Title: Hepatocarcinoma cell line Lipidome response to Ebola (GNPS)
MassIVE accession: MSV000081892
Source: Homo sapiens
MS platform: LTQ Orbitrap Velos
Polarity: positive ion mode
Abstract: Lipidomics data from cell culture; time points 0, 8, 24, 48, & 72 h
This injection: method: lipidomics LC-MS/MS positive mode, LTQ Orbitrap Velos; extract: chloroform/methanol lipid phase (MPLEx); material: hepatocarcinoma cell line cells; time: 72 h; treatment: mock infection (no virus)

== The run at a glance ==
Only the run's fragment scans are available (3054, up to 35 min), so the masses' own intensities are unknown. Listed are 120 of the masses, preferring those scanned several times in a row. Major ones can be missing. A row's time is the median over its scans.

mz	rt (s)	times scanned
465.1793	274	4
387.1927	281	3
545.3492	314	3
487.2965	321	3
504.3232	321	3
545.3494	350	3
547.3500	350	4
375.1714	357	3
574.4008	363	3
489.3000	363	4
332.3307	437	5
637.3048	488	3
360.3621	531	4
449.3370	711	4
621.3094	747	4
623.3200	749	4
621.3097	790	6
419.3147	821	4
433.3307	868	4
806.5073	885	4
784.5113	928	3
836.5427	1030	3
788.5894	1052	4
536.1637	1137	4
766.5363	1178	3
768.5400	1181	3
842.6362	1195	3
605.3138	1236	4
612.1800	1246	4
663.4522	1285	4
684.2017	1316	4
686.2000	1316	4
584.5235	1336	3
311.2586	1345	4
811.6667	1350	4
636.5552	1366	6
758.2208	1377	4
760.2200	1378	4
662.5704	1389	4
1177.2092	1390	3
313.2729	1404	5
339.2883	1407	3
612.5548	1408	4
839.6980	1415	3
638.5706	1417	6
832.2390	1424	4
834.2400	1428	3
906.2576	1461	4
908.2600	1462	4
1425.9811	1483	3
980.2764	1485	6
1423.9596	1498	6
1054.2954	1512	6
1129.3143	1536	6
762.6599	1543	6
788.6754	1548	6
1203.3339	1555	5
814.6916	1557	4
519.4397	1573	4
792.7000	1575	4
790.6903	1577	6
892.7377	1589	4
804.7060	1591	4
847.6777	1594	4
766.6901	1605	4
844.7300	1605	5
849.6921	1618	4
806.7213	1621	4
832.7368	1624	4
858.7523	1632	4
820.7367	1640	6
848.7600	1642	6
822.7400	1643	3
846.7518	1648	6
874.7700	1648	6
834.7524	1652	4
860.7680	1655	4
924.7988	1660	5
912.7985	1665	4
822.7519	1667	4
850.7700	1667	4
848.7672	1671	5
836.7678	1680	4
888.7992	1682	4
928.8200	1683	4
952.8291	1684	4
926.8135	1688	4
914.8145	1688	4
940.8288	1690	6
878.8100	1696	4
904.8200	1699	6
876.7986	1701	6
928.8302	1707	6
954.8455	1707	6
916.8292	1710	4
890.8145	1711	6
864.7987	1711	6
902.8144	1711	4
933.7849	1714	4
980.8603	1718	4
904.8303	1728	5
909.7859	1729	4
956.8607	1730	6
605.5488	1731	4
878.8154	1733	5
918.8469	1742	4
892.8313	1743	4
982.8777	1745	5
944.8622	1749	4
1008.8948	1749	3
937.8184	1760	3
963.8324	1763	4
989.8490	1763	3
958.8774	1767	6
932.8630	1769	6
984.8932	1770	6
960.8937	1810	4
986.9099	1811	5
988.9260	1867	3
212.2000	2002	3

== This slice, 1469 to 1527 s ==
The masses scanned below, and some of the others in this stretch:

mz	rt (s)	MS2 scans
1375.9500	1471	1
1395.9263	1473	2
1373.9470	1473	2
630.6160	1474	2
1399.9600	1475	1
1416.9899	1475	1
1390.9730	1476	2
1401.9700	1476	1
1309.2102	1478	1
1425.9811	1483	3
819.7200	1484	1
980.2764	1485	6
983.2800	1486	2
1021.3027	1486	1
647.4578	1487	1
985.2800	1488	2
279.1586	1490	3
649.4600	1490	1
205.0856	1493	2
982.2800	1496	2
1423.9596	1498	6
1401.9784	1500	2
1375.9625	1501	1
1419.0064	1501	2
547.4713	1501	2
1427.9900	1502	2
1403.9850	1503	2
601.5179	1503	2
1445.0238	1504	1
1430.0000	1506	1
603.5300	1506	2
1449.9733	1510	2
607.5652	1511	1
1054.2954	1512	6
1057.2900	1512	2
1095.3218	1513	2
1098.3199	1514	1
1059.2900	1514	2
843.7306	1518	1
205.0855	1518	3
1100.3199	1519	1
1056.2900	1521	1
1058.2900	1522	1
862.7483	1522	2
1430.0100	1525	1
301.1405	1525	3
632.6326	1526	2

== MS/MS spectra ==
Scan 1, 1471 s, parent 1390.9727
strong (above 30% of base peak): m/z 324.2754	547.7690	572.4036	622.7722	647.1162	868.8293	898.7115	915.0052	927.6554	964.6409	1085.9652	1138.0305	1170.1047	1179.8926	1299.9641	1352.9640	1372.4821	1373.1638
Ion formula probably C75H142NO17P2+. This ion alone may not settle the call.

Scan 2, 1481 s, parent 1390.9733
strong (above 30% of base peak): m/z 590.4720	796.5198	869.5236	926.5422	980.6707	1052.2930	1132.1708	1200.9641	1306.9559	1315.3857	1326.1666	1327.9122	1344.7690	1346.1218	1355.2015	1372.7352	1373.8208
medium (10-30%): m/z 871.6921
Ion formula probably C75H142NO17P2+. This ion alone may not settle the call.

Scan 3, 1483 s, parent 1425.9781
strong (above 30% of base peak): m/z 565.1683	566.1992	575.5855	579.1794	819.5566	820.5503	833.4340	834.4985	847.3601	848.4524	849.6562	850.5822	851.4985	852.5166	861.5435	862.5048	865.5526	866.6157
Ion formula probably C77H144NaO17P2+. This scan alone may not settle the call. Much of the strong signal is not assigned to this ion.

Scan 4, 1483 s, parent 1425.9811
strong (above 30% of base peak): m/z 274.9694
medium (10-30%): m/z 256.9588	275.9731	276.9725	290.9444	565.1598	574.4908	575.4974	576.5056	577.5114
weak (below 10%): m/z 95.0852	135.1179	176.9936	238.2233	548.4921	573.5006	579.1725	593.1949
Ion formula probably C77H144NaO17P2+. This scan alone may not settle the call.

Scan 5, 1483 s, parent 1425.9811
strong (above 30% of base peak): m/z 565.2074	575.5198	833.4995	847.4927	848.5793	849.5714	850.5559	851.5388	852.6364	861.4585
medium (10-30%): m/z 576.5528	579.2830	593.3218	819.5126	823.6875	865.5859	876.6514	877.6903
Ion formula probably C77H144NaO17P2+. This scan alone may not settle the call. Much of the strong signal is not assigned to this ion.

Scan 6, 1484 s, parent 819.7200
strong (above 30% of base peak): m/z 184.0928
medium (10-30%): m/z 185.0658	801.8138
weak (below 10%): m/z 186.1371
Ion formula probably C47H98N2O6P+. What was isolated is the M+2 isotope of that ion.

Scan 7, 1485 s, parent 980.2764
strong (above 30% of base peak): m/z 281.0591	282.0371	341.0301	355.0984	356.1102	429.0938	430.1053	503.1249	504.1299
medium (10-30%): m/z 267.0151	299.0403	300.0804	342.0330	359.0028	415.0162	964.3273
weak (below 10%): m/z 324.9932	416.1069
Reads as siloxane background ion. This scan alone may not settle the call. Estimated probability 0.93.

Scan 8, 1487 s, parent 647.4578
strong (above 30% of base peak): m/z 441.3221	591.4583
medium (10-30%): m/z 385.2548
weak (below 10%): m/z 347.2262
Ion formula C42H64O3P+; adduct and structure open. This scan alone may not settle the call.

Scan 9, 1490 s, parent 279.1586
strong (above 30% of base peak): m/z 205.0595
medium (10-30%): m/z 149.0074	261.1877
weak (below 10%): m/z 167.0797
Ion formula probably C16H23O4+. This scan alone may not settle the call. Much of the strong signal is not assigned to this ion.

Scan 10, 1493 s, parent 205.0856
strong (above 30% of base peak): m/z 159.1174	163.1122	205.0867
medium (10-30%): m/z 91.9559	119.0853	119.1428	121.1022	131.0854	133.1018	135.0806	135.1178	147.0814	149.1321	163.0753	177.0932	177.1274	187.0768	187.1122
Ion formula probably C12H13O3+. The call may need more than this one scan.

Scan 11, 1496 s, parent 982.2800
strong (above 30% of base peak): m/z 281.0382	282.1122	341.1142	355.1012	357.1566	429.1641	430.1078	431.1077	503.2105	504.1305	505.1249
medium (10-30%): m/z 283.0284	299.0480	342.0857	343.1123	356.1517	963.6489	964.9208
Ion formula probably C43H52NO25+. Estimated probability 0.78. Likely class: Flavonoids.
Annotated peaks:
  282.1122 C17H16NO3+
  283.0284 C8H11O11+
  343.1123 C26H15O+
  355.1012 C16H19O9+
  357.1566 C20H23NO5+•
  429.1641 C34H21+
  430.1078 C28H16NO4+
  503.2105 C23H35O12+
  504.1305 C27H22NO9+
  505.1249 C13H29O20+

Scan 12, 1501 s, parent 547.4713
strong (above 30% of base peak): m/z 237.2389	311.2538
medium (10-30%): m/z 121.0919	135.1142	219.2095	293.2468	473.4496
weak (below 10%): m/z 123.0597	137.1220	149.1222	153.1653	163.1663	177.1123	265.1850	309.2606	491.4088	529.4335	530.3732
Ion formula probably C35H63O4+. Much of the strong signal is not assigned to this ion.

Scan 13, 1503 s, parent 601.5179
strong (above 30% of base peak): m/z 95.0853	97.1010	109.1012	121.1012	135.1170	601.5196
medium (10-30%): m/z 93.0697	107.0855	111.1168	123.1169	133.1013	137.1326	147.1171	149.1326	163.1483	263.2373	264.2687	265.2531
Ion C39H69O4+, likely [M+H-H2O]+ of C39H70O5; structure open. Estimated probability 0.83.
Annotated peaks:
  93.0697 C7H9+
  95.0853 C7H11+
  97.1010 C7H13+
  107.0855 C8H11+
  109.1012 C8H13+
  111.1168 C8H15+
  121.1012 C9H13+
  123.1169 C9H15+
  133.1013 C10H13+
  135.1170 C10H15+
  137.1326 C10H17+
  147.1171 C11H15+
  149.1326 C11H17+
  163.1483 C12H19+
  263.2373 C18H31O+
  265.2531 C18H33O+
  601.5196 precursor

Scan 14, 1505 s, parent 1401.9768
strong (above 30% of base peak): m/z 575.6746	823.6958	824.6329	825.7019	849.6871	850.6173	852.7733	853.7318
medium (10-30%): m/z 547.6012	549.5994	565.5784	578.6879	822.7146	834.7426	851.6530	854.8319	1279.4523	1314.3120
Ion formula probably C77H143O17P2+. This ion alone may not settle the call. Much of the strong signal is not assigned to this ion.

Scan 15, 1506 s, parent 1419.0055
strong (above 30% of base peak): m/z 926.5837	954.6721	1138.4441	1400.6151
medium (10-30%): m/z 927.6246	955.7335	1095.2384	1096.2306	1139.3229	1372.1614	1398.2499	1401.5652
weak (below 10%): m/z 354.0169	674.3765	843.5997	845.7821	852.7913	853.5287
Ion formula probably C77H146NO17P2+. This ion alone may not settle the call.

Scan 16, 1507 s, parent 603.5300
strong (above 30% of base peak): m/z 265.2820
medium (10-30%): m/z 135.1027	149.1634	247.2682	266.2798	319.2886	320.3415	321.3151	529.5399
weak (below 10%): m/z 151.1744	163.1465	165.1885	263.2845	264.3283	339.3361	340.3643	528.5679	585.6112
Ion formula C39H71O4+; adduct and structure open. This scan alone may not settle the call.

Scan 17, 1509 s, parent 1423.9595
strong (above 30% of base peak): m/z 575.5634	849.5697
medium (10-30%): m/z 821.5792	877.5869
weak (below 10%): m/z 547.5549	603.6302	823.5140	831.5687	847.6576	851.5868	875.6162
Ion formula probably C77H142NaO17P2+. This scan alone may not settle the call. Much of the strong signal is not assigned to this ion.

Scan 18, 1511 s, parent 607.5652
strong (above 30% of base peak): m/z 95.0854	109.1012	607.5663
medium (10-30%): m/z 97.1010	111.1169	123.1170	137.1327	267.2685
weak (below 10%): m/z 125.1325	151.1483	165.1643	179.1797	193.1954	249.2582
Ion formula C39H75O4+; adduct and structure open. Estimated probability 1.00. Likely class: Glycerolipids.
Annotated peaks:
  95.0854 C7H11+
  97.1010 C7H13+
  109.1012 C8H13+
  111.1169 C8H15+
  123.1170 C9H15+
  125.1325 C9H17+
  137.1327 C10H17+
  151.1483 C11H19+
  249.2582 C18H33+
  267.2685 C18H35O+
  607.5663 precursor

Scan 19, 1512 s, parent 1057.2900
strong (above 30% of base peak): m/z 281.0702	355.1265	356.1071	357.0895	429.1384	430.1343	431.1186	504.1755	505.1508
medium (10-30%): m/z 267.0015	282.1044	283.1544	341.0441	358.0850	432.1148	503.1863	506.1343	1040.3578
Reads as siloxane background ion. This scan alone may not settle the call. Estimated probability 0.93.

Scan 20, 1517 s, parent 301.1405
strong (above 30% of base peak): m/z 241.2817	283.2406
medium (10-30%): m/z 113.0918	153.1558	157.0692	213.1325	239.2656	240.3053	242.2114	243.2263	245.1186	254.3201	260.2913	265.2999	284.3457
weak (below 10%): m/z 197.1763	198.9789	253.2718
Ion formula probably C16H22NaO4+. Much of the strong signal is not assigned to this ion.

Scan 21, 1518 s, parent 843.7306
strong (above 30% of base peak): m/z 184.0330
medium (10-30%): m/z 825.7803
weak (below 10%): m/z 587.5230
Ion formula probably C49H100N2O6P+. This scan alone may not settle the call. Much of the strong signal is not assigned to this ion.

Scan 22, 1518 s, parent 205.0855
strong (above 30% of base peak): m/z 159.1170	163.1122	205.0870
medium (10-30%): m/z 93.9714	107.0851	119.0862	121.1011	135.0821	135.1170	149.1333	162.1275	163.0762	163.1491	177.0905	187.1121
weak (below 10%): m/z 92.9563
Ion formula probably C12H13O3+.

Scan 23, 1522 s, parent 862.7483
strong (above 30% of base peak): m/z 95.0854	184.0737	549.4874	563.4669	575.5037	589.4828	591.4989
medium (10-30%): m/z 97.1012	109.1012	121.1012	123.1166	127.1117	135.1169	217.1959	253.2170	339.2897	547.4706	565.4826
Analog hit: TG 49:2 | [M+NH4]+ | delta +27.9949 | +CO. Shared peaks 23, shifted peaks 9. That gives C53H96O7 ([M+NH4]+). The link is tentative.
Annotated peaks:
  95.0854 C7H11+
  97.1012 C7H13+
  109.1012 C8H13+
  121.1012 C9H13+
  123.1166 C9H15+
  135.1169 C10H15+
  253.2170 C16H29O2+
  339.2897 C21H39O3+
  547.4706 C35H63O4+
  549.4874 C35H65O4+
  563.4669 C35H63O5+
  565.4826 C35H65O5+
  575.5037 C37H67O4+
  589.4828 C37H65O5+
  591.4989 C37H67O5+

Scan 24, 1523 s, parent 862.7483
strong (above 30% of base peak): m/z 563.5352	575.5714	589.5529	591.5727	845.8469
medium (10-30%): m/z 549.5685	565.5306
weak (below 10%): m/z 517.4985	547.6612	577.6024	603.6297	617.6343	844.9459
Ion formula probably C53H100NO7+. This scan alone may not settle the call.

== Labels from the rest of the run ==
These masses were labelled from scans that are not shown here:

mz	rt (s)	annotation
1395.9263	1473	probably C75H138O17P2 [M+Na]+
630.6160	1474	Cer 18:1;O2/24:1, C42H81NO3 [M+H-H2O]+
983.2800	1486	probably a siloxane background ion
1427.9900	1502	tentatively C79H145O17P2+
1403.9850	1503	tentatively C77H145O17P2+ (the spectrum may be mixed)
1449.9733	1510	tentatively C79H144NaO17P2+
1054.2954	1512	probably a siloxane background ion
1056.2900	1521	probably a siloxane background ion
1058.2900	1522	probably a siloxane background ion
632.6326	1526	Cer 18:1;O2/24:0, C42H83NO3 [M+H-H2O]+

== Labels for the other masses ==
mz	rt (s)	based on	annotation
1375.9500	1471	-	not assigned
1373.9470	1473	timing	probably [M+H]+ of the molecule that gives 1395.9263 (C75H138O17P2)
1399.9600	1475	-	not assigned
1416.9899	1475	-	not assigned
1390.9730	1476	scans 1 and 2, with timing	probably [M+NH4]+ of the molecule that gives 1395.9263 (C75H138O17P2)
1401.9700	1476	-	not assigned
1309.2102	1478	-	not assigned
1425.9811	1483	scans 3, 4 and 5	tentatively C77H144NaO17P2+ (the spectrum may be mixed)
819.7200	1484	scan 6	perhaps an isotope peak of C47H98N2O6P+
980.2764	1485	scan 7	probably a siloxane background ion
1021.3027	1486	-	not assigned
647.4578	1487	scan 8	probably C42H64O3P+
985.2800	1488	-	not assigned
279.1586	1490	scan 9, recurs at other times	tentatively C16H23O4+ (the spectrum may be mixed) (perhaps background, or a peak's tail)
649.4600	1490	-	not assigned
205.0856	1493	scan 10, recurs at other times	tentatively C12H13O3+ (perhaps background, or a peak's tail)
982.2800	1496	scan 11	tentatively C43H52NO25+
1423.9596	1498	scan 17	tentatively C77H142NaO17P2+ (the spectrum may be mixed)
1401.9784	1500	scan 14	tentatively C77H143O17P2+ (the spectrum may be mixed)
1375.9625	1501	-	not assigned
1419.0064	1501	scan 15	tentatively C77H146NO17P2+
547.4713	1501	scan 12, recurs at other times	tentatively C35H63O4+ (the spectrum may be mixed) (perhaps background, or a peak's tail)
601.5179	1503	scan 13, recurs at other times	probably C39H70O5 [M+H-H2O]+ (perhaps background, or a peak's tail)
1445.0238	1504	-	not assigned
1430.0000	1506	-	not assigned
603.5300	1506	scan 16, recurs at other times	probably C39H71O4+ (perhaps background, or a peak's tail)
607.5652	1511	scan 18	C39H75O4+
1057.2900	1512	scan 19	probably a siloxane background ion
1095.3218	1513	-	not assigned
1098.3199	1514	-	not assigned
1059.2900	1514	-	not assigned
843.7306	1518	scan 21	tentatively C49H100N2O6P+ (the spectrum may be mixed)
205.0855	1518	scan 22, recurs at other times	tentatively C12H13O3+ (perhaps background, or a peak's tail)
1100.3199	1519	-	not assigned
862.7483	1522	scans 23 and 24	probably C53H96O7 [M+NH4]+
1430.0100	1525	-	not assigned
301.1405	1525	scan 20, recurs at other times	tentatively C16H22NaO4+ (the spectrum may be mixed) (perhaps background, or a peak's tail)

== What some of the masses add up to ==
- At 1473 s, 3 masses probably come from one molecule, C75H138O17P2: 1395.9263 [M+Na]+, 1373.9470 [M+H]+ and 1390.9730 [M+NH4]+.